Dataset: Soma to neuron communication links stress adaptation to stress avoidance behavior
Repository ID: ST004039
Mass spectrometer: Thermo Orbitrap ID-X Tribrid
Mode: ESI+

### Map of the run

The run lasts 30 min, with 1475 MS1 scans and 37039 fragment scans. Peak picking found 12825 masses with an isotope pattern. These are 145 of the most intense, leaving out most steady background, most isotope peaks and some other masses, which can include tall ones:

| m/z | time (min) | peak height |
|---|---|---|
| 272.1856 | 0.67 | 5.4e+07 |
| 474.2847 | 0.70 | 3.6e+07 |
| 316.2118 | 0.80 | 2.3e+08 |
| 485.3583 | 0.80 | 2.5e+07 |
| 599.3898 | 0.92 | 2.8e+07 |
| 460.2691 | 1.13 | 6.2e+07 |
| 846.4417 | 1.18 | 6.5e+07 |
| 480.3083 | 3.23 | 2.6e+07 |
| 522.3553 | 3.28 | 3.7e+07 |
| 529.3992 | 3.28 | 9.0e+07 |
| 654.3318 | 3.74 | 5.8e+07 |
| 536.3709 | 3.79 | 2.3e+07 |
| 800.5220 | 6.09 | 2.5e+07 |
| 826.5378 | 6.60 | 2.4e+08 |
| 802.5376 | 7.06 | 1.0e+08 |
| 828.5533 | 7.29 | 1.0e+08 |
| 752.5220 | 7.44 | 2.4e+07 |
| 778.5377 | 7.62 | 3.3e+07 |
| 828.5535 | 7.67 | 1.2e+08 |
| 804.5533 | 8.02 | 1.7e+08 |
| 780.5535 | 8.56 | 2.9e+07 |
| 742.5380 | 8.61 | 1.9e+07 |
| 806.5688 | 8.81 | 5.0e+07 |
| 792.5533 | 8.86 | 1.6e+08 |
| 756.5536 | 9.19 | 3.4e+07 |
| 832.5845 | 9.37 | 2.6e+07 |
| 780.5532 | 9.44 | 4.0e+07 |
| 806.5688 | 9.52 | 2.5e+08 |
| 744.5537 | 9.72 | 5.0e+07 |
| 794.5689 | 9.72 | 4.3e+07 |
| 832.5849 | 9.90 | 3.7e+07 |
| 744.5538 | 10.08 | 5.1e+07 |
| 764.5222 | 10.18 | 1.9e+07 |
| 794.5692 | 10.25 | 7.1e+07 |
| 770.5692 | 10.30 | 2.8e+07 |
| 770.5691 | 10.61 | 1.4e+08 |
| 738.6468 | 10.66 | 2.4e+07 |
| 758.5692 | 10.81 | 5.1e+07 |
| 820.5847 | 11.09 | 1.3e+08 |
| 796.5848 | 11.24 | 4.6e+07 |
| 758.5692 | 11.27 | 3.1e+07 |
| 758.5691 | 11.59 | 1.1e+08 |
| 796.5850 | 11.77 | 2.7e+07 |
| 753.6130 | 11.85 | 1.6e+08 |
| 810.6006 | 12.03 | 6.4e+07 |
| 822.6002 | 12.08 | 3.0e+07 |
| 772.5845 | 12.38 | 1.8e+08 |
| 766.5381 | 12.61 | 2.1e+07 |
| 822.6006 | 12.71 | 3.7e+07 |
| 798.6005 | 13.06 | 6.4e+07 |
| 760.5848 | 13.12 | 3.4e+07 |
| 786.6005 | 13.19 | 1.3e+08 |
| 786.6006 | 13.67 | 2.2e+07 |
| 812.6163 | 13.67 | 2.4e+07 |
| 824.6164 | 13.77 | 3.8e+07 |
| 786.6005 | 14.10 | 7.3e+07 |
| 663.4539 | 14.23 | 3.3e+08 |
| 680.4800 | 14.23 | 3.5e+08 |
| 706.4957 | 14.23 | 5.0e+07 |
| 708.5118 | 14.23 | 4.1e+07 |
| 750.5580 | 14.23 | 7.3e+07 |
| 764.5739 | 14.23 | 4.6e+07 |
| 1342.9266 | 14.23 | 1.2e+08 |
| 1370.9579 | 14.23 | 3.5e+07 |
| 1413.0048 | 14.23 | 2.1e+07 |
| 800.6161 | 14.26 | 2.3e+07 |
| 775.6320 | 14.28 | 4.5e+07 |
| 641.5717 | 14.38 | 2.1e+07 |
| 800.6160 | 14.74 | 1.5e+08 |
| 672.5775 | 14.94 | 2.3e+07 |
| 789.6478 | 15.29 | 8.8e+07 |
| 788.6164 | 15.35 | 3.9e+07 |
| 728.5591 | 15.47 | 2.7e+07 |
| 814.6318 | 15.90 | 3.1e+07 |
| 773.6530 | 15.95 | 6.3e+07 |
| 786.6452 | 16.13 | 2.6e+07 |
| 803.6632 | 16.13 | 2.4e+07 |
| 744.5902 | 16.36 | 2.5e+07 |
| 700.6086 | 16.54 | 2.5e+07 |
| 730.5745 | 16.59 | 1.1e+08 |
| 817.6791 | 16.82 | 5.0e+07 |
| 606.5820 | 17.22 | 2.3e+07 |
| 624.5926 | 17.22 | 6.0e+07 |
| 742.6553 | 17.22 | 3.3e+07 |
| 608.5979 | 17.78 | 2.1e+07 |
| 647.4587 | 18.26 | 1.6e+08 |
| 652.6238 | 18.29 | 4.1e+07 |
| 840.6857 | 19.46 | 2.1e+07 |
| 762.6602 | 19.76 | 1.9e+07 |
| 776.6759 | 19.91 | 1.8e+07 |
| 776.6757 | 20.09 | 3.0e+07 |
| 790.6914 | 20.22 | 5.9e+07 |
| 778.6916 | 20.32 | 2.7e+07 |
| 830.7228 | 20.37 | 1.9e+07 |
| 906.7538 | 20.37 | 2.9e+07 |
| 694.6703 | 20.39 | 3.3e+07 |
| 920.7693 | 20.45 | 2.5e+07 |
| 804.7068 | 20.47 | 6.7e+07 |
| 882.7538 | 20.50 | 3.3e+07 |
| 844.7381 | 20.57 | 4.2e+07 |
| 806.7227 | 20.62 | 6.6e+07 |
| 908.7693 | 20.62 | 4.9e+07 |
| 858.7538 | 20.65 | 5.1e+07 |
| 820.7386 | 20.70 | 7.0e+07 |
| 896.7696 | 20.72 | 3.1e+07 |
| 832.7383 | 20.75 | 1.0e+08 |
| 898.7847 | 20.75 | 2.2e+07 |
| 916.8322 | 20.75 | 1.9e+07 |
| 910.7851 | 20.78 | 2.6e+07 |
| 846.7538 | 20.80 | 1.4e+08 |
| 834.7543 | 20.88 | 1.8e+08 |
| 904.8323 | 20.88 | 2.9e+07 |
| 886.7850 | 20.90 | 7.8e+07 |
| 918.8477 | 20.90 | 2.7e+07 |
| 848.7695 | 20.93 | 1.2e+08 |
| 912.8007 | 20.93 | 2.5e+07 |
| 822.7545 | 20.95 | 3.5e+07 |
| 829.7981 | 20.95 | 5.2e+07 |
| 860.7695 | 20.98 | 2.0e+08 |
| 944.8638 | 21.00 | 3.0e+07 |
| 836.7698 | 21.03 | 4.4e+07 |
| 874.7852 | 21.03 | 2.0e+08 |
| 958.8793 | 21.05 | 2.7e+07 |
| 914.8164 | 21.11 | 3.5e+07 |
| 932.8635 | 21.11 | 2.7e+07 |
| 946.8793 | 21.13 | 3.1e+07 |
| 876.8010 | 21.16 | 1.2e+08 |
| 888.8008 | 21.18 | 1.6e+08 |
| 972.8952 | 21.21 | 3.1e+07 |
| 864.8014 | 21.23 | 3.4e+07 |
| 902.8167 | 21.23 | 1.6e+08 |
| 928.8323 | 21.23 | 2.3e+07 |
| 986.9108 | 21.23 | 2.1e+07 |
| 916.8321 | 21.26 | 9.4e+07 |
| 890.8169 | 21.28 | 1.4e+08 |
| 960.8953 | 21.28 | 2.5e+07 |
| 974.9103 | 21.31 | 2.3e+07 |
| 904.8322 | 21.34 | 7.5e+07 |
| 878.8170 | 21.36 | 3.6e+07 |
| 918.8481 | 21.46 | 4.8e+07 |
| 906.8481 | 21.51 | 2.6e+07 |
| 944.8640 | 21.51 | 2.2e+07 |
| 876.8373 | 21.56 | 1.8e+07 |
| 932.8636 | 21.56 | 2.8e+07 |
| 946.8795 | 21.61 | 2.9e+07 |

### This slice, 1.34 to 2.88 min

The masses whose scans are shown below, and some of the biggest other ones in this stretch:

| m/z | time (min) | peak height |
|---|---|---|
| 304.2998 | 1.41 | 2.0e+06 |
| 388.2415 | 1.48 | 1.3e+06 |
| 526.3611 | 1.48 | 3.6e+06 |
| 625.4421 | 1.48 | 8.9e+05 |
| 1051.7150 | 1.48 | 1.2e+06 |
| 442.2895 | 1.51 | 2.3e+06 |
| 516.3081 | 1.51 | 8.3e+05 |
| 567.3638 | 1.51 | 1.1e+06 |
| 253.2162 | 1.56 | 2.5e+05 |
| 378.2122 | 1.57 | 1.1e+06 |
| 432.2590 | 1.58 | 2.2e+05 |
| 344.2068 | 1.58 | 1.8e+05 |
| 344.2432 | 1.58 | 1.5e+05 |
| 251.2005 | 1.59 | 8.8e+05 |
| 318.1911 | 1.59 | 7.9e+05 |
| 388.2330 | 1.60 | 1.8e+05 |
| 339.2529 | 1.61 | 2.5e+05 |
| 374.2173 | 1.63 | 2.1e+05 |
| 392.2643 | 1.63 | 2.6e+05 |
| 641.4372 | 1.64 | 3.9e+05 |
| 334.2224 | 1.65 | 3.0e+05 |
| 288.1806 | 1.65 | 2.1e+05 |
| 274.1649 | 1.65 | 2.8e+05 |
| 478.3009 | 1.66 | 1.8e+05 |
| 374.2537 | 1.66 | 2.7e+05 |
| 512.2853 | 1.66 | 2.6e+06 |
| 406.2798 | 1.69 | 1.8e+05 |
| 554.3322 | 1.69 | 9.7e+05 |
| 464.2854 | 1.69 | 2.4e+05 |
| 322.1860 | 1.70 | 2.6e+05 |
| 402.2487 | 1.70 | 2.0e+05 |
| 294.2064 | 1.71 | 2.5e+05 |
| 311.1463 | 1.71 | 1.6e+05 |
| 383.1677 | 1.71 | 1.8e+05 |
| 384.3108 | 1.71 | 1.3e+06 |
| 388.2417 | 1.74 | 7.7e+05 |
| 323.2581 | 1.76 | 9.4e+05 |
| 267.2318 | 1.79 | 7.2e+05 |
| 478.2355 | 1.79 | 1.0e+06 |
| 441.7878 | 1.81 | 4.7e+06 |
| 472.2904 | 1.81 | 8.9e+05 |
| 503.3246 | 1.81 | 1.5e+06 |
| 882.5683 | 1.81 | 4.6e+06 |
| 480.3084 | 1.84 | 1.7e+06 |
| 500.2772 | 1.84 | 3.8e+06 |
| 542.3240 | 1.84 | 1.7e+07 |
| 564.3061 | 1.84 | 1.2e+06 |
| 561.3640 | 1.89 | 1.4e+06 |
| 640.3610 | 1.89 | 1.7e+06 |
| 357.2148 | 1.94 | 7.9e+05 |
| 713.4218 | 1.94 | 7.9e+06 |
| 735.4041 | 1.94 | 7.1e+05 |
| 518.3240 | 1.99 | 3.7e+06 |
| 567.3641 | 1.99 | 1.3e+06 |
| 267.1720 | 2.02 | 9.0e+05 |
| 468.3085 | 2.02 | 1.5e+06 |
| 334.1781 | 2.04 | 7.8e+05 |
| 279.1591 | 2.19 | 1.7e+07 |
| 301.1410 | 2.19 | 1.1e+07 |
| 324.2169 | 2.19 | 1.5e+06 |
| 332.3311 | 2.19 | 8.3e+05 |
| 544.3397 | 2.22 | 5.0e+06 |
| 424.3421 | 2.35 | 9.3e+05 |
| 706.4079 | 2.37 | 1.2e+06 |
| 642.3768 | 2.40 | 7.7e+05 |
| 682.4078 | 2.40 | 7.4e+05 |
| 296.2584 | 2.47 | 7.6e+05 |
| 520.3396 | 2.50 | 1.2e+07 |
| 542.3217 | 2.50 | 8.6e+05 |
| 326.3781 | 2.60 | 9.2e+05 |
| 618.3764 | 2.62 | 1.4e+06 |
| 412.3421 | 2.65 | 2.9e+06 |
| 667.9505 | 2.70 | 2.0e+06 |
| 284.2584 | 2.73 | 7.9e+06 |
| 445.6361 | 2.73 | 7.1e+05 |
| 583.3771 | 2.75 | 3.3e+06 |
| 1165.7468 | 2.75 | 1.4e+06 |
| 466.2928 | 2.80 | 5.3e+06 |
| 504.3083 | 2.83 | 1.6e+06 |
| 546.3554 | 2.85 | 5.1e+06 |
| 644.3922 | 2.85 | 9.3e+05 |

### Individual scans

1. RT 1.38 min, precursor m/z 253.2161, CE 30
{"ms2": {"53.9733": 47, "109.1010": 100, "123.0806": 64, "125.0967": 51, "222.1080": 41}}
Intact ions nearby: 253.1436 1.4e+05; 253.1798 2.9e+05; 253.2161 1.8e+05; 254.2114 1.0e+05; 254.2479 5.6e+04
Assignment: The ion is C16H29O2+. Estimated probability 0.92.
Assigned peaks: 125.0967 = C8H13O+; 123.0806 = C8H11O+; 109.1010 = C8H13+

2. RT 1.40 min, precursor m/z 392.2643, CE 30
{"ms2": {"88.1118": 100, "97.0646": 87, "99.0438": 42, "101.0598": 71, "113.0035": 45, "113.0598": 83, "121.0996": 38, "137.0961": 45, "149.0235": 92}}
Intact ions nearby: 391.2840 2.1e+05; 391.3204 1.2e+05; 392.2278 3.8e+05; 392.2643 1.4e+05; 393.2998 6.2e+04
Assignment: Best ion formula, uncertain: C19H38NO7+. Estimated probability 0.51. The spectrum may be mixed.
Assigned peaks: 149.0235 = C8H5O3+; 137.0961 = C9H13O+; 113.0598 = C6H9O2+; 101.0598 = C5H9O2+; 99.0438 = C5H7O2+; 97.0646 = C6H9O+; 88.1118 = C5H14N+

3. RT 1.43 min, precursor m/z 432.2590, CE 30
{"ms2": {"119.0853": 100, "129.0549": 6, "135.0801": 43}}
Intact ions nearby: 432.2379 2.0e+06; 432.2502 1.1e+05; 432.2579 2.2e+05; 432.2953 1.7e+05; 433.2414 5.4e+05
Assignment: Best ion formula, uncertain: C21H38NO8+. The call may need more than this one scan. Estimated probability 0.59. The spectrum may be mixed.
Assigned peaks: 135.0801 = C9H11O+; 129.0549 = C6H9O3+; 119.0853 = C9H11+

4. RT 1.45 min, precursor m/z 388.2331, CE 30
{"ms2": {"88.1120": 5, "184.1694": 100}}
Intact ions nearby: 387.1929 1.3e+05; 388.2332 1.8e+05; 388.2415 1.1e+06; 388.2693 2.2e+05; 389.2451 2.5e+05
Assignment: Best ion formula, uncertain: C19H34NO7+. This scan alone may not settle the call. Estimated probability 0.84. The spectrum may be mixed.
Assigned peaks: 184.1694 = C11H22NO+; 88.1120 = C5H14N+

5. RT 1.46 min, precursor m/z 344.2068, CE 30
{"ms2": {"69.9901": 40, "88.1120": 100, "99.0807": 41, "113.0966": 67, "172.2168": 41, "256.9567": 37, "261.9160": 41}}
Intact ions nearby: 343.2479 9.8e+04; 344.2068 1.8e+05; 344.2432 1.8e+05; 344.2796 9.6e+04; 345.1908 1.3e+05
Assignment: Best ion formula, uncertain: C17H30NO6+. This scan alone may not settle the call. Estimated probability 0.89. The spectrum may be mixed.
Assigned peaks: 113.0966 = C7H13O+; 99.0807 = C6H11O+; 88.1120 = C5H14N+

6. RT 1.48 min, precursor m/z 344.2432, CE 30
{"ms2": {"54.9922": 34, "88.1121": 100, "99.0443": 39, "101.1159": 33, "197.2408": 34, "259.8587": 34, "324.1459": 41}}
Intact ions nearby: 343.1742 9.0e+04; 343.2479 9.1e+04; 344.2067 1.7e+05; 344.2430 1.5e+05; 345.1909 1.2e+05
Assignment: Best ion formula, uncertain: C18H34NO5+. Much of the strong signal is not assigned to this ion. The spectrum may be mixed.

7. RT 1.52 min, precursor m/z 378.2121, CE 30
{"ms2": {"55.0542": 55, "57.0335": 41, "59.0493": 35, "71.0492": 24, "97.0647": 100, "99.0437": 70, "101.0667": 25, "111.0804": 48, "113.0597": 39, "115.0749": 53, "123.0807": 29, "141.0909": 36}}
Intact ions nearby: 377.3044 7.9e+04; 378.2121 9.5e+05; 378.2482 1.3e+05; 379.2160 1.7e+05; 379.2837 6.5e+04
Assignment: C17H32NO8+; most likely C17H28O8 as [M+NH4]+. No structure assigned. Estimated probability 0.88.
Assigned peaks: 141.0909 = C8H13O2+; 123.0807 = C8H11O+; 115.0749 = C6H11O2+; 113.0597 = C6H9O2+; 111.0804 = C7H11O+; 99.0437 = C5H7O2+; 97.0647 = C6H9O+; 71.0492 = C4H7O+; 59.0493 = C3H7O+; 57.0335 = C3H5O+; 55.0542 = C4H7+
Structure candidates for C17H28O8 [M+NH4]+, most likely first: C(OCC(COCC1CO1)(COCC1CO1)COCC1CO1)C1CO1: 0.28; CCC(=O)OCC(COC(=O)CC)(COC(=O)CC)COC(=O)CC: 0.05; none of these: 0.67

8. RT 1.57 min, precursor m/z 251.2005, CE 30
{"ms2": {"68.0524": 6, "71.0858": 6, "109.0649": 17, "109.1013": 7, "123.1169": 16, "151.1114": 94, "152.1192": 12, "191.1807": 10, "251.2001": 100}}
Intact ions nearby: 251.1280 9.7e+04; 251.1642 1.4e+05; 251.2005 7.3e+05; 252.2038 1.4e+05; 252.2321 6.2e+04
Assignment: The ion is C16H27O2+. Estimated probability 0.99.
Assigned peaks: 251.2001 = C16H27O2+ (precursor); 151.1114 = C10H15O+; 123.1169 = C9H15+; 109.1013 = C8H13+; 109.0649 = C7H9O+; 71.0858 = C5H11+

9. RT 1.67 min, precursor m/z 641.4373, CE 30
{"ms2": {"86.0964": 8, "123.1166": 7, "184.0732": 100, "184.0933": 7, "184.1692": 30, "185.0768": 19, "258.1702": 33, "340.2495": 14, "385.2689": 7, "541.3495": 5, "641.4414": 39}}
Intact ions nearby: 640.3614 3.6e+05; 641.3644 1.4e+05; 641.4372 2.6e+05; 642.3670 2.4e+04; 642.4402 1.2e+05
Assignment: Low-mass fragments fit 123.1166 C9H15+, 86.0964 C5H12N+. No formula scored well. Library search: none.

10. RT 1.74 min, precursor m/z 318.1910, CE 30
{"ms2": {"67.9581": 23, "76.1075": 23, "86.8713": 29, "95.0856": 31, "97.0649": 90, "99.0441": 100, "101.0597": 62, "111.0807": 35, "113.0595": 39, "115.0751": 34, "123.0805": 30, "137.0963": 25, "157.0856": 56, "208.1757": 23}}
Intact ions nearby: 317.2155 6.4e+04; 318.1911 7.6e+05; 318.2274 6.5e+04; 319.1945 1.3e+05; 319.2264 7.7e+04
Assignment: C15H28NO6+; most likely C15H24O6 as [M+NH4]+. No structure assigned. Estimated probability 0.86.
Assigned peaks: 157.0856 = C8H13O3+; 137.0963 = C9H13O+; 123.0805 = C8H11O+; 115.0751 = C6H11O2+; 113.0595 = C6H9O2+; 111.0807 = C7H11O+; 101.0597 = C5H9O2+; 99.0441 = C5H7O2+; 97.0649 = C6H9O+; 95.0856 = C7H11+

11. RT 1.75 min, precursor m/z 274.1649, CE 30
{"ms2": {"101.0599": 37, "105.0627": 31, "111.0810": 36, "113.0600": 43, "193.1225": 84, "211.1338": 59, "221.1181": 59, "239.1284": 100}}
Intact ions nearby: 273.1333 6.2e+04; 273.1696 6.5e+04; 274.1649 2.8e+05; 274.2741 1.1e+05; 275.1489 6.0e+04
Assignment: C13H24NO5+; most likely C13H20O5 as [M+NH4]+. No structure assigned. Estimated probability 0.94.
Assigned peaks: 239.1284 = C13H19O4+ (H2O + NH3 lost); 193.1225 = C12H17O2+; 113.0600 = C6H9O2+; 111.0810 = C7H11O+; 101.0599 = C5H9O2+
Structure candidates for C13H20O5 [M+NH4]+, most likely first: CC1CC(C)(C2OC(=O)C(C)C(O)C2C)OC1=O: 0.19; CC(=O)C1(C)CC2(O)CC(C)(C(C)=O)OC2(C)O1: 0.08; none of these: 0.73

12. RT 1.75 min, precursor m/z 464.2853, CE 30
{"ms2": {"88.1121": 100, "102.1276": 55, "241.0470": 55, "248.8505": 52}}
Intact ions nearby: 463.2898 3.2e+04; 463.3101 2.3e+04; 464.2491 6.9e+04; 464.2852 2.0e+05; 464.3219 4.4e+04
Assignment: The ion is C22H42NO9+. Another ion of the same compound would help confirm this. Estimated probability 0.96.
Assigned peaks: 102.1276 = C6H16N+; 88.1121 = C5H14N+

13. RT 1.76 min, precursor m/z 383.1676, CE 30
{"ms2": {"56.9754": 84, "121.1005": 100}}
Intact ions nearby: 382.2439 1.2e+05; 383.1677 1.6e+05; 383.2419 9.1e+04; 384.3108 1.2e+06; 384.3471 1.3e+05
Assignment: C17H28NaO8+; most likely C17H28O8 as [M+Na]+. No structure assigned. Another ion of the same compound would help confirm this. Estimated probability 0.72. The spectrum may be mixed.
Assigned peaks: 121.1005 = C9H13+

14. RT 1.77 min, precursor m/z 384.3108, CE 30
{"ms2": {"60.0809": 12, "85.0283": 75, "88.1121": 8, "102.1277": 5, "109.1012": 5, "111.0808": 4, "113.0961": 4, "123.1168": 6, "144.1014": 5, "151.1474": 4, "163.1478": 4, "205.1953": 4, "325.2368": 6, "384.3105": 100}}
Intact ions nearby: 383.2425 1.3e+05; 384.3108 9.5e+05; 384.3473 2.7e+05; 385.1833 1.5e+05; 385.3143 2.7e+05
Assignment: Lipid: CAR 15:1 (C22H41NO4, [M+H]+).
Assigned peaks: 384.3105 = C22H42NO4+ (precursor); 325.2368 = C19H33O4+ (C3H9N lost); 205.1953 = C15H25+; 163.1478 = C12H19+; 151.1474 = C11H19+; 144.1014 = C7H14NO2+; 123.1168 = C9H15+; 113.0961 = C7H13O+; 111.0808 = C7H11O+; 109.1012 = C8H13+; 102.1277 = C6H16N+; 88.1121 = C5H14N+; 85.0283 = C4H5O2+; 60.0809 = C3H10N+

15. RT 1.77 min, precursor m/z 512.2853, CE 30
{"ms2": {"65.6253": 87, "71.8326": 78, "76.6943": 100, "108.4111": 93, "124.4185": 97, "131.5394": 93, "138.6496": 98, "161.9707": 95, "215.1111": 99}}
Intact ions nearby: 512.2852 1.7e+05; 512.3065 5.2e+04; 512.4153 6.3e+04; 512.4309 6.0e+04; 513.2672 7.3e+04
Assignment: Best ion formula, uncertain: C26H42NO9+. This scan alone may not settle the call. Much of the strong signal is not assigned to this ion. The spectrum may be mixed.

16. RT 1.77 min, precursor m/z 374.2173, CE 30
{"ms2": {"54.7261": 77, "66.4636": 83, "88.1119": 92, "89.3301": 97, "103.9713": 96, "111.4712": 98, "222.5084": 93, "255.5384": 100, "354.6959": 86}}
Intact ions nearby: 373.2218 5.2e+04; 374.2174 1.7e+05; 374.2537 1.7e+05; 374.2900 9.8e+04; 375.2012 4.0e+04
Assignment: Best ion formula, uncertain: C18H32NO7+. This scan alone may not settle the call. Much of the strong signal is not assigned to this ion. The spectrum may be mixed.

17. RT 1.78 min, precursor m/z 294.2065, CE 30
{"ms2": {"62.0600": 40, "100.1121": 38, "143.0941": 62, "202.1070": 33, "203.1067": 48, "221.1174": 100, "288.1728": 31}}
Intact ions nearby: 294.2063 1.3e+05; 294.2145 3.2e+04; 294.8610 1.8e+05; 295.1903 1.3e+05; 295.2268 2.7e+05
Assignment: Best ion formula, uncertain: C17H28NO3+. Estimated probability 0.76. The spectrum may be mixed.
Assigned peaks: 221.1174 = C13H17O3+ (C4H11N lost); 100.1121 = C6H14N+; 62.0600 = C2H8NO+
Structure candidates for C17H27NO3 [M+H]+, most likely first: Butoxycaine, CCCCOc1ccc(C(=O)OCCN(CC)CC)cc1: 0.10; none of these: 0.90

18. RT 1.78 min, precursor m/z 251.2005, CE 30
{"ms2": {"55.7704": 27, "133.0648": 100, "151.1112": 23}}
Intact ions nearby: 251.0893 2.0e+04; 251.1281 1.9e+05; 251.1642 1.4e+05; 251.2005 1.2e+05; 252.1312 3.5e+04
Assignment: The ion is C16H27O2+. This scan alone may not settle the call. Estimated probability 0.91. The spectrum may be mixed.
Assigned peaks: 151.1112 = C10H15O+; 133.0648 = C9H9O+

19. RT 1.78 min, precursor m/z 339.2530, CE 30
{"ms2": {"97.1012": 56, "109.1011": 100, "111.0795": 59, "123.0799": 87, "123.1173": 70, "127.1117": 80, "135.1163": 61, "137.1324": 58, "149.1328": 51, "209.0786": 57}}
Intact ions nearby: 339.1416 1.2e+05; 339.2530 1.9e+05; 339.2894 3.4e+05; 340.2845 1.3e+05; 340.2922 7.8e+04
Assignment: C20H35O4+; most likely C20H34O4 as [M+H]+. No structure assigned. Estimated probability 0.73. The spectrum may be mixed.
Assigned peaks: 149.1328 = C11H17+; 137.1324 = C10H17+; 135.1163 = C10H15+; 127.1117 = C8H15O+; 123.1173 = C9H15+; 123.0799 = C8H11O+; 111.0795 = C7H11O+; 109.1011 = C8H13+; 97.1012 = C7H13+

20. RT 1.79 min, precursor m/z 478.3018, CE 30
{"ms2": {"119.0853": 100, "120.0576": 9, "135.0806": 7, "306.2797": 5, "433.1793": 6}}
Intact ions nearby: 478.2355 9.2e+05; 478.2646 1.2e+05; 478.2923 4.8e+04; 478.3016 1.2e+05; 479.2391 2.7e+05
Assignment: Low-mass fragments fit 135.0806 C9H11O+, 119.0853 C9H11+. No formula scored well. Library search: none. The spectrum may be mixed.

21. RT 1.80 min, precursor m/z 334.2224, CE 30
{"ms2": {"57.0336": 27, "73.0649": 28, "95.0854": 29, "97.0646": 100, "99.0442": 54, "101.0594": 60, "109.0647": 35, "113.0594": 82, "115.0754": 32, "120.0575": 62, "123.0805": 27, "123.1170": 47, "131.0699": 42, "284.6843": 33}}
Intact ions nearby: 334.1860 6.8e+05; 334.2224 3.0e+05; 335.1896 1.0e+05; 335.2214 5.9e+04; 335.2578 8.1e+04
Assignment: Best ion formula, uncertain: C16H32NO6+. Estimated probability 0.73. The spectrum may be mixed.
Assigned peaks: 131.0699 = C6H11O3+; 123.1170 = C9H15+; 123.0805 = C8H11O+; 120.0575 = C8H8O+•; 115.0754 = C6H11O2+; 113.0594 = C6H9O2+; 109.0647 = C7H9O+; 101.0594 = C5H9O2+; 99.0442 = C5H7O2+; 97.0646 = C6H9O+; 95.0854 = C7H11+; 73.0649 = C4H9O+; 57.0336 = C3H5O+

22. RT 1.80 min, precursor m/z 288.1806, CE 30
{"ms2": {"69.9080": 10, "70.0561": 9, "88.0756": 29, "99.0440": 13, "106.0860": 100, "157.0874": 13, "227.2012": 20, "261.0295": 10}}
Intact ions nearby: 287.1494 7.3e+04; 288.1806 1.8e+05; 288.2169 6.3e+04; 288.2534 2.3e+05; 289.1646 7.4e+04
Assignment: The ion is C14H26NO5+. This scan alone may not settle the call. Estimated probability 0.95. The spectrum may be mixed.
Assigned peaks: 157.0874 = C11H11N+•; 106.0860 = C4H12NO2+; 99.0440 = C5H7O2+; 88.0756 = C4H10NO+

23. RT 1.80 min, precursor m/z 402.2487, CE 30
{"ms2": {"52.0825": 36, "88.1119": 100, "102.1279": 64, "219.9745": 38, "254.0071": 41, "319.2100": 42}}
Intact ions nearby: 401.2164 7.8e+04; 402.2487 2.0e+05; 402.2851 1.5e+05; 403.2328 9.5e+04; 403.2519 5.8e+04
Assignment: Best ion formula, uncertain: C20H36NO7+. This scan alone may not settle the call. Estimated probability 0.71. The spectrum may be mixed.
Assigned peaks: 319.2100 = C16H31O6+ (C4H5NO lost); 102.1279 = C6H16N+; 88.1119 = C5H14N+

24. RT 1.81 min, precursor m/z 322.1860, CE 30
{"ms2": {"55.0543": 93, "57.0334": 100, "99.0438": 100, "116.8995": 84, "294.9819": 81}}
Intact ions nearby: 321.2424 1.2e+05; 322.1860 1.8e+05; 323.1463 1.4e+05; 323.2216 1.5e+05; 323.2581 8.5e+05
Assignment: Best ion formula, uncertain: C14H28NO7+. Another ion of the same compound would help confirm this. Estimated probability 0.80.
Assigned peaks: 99.0438 = C5H7O2+; 57.0334 = C3H5O+; 55.0543 = C4H7+

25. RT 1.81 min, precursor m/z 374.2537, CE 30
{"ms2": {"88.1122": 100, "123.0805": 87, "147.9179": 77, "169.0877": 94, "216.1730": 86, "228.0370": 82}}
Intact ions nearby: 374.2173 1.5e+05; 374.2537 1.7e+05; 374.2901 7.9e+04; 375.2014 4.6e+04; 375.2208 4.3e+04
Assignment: Best ion formula, uncertain: C19H36NO6+. This scan alone may not settle the call. Estimated probability 0.87. The spectrum may be mixed.
Assigned peaks: 169.0877 = C12H11N+•; 123.0805 = C8H11O+; 88.1122 = C5H14N+

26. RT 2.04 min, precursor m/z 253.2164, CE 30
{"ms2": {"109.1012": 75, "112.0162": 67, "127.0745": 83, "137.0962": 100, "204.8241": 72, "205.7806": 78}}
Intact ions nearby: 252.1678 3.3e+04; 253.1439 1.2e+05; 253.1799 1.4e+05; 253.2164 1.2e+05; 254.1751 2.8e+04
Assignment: Best ion formula, uncertain: C16H29O2+. Estimated probability 0.78. The spectrum may be mixed.
Assigned peaks: 137.0962 = C9H13O+; 127.0745 = C7H11O2+; 109.1012 = C8H13+

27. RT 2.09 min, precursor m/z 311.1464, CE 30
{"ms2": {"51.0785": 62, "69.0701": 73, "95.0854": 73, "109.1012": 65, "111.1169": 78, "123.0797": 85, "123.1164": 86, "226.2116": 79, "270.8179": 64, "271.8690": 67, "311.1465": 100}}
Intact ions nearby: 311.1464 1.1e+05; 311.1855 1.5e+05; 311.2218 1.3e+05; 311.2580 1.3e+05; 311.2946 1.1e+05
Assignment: Best ion formula, uncertain: C14H24NaO6+. Another ion of the same compound would help confirm this. Estimated probability 0.80. The spectrum may be mixed.
Assigned peaks: 311.1465 = C14H24NaO6+ (precursor); 123.1164 = C9H15+; 123.0797 = C8H11O+; 111.1169 = C8H15+; 109.1012 = C8H13+; 95.0854 = C7H11+; 69.0701 = C5H9+

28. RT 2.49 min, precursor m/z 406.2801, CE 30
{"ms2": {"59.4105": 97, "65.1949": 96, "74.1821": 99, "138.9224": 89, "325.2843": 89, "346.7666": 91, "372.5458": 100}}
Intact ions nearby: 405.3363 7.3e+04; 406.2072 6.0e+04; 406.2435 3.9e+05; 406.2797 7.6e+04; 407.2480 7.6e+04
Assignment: Best ion formula, uncertain: C20H40NO7+. This scan alone may not settle the call. Much of the strong signal is not assigned to this ion. The spectrum may be mixed.

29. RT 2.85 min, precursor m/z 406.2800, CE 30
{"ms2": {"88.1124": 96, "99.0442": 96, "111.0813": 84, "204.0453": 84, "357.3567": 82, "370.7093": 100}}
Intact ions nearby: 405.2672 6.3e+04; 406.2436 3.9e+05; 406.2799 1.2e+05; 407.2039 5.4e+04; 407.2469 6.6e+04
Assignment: Best ion formula, uncertain: C20H40NO7+. This scan alone may not settle the call. The spectrum may be mixed.

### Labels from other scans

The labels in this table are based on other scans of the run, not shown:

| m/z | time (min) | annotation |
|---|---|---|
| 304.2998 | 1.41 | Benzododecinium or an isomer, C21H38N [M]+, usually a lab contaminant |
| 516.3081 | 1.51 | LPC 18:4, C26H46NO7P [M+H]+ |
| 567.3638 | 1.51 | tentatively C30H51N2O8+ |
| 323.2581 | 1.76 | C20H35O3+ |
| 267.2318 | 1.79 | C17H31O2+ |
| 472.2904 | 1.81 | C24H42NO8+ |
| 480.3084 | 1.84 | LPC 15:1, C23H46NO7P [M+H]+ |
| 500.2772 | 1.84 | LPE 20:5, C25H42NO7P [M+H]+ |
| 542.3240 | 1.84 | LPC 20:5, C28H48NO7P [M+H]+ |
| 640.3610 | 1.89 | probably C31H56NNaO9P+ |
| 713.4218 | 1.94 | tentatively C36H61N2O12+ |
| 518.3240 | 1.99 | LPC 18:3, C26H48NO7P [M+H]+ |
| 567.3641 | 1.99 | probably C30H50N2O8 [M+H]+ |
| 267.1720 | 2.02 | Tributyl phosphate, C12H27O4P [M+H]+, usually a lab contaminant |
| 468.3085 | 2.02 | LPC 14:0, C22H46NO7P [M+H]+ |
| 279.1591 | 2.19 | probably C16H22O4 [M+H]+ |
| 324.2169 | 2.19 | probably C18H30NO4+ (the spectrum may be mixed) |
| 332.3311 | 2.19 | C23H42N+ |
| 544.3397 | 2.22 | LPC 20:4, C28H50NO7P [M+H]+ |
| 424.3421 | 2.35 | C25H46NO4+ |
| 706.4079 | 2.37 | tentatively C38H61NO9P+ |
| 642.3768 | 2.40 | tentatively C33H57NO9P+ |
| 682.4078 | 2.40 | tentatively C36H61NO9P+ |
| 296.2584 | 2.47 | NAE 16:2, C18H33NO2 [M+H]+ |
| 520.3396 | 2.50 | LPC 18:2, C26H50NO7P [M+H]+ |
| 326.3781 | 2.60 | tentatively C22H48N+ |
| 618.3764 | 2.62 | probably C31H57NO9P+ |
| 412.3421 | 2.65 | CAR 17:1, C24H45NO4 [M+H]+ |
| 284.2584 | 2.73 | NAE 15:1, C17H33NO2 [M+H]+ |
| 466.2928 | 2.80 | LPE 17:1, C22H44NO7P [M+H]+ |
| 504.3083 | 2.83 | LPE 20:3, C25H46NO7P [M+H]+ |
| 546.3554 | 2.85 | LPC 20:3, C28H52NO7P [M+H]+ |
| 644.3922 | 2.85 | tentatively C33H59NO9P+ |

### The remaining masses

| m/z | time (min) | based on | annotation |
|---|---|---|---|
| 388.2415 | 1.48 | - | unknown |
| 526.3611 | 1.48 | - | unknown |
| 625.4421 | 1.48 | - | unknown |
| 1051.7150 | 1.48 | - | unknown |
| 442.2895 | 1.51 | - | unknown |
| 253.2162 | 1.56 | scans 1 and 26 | C16H29O2+ |
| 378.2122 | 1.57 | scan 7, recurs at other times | probably C17H28O8 [M+NH4]+ (perhaps background, or a peak's tail) |
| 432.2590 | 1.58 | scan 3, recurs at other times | tentatively C21H38NO8+ (the spectrum may be mixed) (perhaps background, or a peak's tail) |
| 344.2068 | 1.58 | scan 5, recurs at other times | tentatively C17H30NO6+ (the spectrum may be mixed) (perhaps background, or a peak's tail) |
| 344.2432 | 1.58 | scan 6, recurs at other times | tentatively C18H34NO5+ (the spectrum may be mixed) (perhaps background, or a peak's tail) |
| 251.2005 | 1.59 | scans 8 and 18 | C16H27O2+ |
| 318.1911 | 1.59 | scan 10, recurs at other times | probably C15H24O6 [M+NH4]+ (perhaps background, or a peak's tail) |
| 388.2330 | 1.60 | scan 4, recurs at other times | tentatively C19H34NO7+ (the spectrum may be mixed) (perhaps background, or a peak's tail) |
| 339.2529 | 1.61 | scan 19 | probably C20H34O4 [M+H]+ (the spectrum may be mixed) |
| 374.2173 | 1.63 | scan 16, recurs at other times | tentatively C18H32NO7+ (the spectrum may be mixed) (perhaps background, or a peak's tail) |
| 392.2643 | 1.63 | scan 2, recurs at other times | tentatively C19H38NO7+ (the spectrum may be mixed) (perhaps background, or a peak's tail) |
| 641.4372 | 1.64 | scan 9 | unknown |
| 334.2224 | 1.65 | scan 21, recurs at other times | tentatively C16H32NO6+ (the spectrum may be mixed) (perhaps background, or a peak's tail) |
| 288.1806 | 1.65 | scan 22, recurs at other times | probably C14H26NO5+ (the spectrum may be mixed) (perhaps background, or a peak's tail) |
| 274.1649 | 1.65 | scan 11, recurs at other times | probably C13H20O5 [M+NH4]+ (perhaps background, or a peak's tail) |
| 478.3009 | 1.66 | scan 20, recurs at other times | unknown (perhaps background, or a peak's tail) |
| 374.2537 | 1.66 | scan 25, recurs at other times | tentatively C19H36NO6+ (the spectrum may be mixed) (perhaps background, or a peak's tail) |
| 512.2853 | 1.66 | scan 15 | tentatively C26H42NO9+ (the spectrum may be mixed) |
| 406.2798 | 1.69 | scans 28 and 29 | tentatively C20H40NO7+ (the spectrum may be mixed) |
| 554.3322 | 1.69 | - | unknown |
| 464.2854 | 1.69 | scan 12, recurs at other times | probably C22H42NO9+ (perhaps background, or a peak's tail) |
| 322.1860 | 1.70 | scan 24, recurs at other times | tentatively C14H28NO7+ (perhaps background, or a peak's tail) |
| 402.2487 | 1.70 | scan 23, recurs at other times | tentatively C20H36NO7+ (the spectrum may be mixed) (perhaps background, or a peak's tail) |
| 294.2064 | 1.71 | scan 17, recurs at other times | tentatively C17H28NO3+ (the spectrum may be mixed) (perhaps background, or a peak's tail) |
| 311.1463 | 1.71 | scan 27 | tentatively C14H24NaO6+ (the spectrum may be mixed) |
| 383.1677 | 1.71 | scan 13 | probably C17H28O8 [M+Na]+ (the spectrum may be mixed) |
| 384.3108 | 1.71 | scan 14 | CAR 15:1, C22H41NO4 [M+H]+ |
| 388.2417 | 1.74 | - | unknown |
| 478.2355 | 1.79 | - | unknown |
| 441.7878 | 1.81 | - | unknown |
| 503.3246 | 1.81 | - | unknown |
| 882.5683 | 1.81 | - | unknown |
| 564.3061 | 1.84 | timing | probably [M+Na]+ of the molecule that gives 542.3240 (LPC 20:5) |
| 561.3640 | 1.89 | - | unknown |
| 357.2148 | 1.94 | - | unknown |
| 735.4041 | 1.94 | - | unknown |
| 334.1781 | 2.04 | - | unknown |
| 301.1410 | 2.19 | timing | probably [M+Na]+ of the molecule that gives 279.1591 (C16H22O4) |
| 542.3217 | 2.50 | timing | probably [M+Na]+ of the molecule that gives 520.3396 (LPC 18:2) |
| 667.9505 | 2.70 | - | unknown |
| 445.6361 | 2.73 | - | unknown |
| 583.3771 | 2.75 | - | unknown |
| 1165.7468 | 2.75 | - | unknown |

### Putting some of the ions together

- At 1.84 min, 2 masses probably come from one molecule, LPC 20:5 (C28H48NO7P): 542.3240 [M+H]+ and 564.3061 [M+Na]+.
- At 2.19 min, 2 masses probably come from one molecule, C16H22O4: 279.1591 [M+H]+ and 301.1410 [M+Na]+.
- At 2.50 min, 2 masses probably come from one molecule, LPC 18:2 (C26H50NO7P): 520.3396 [M+H]+ and 542.3217 [M+Na]+.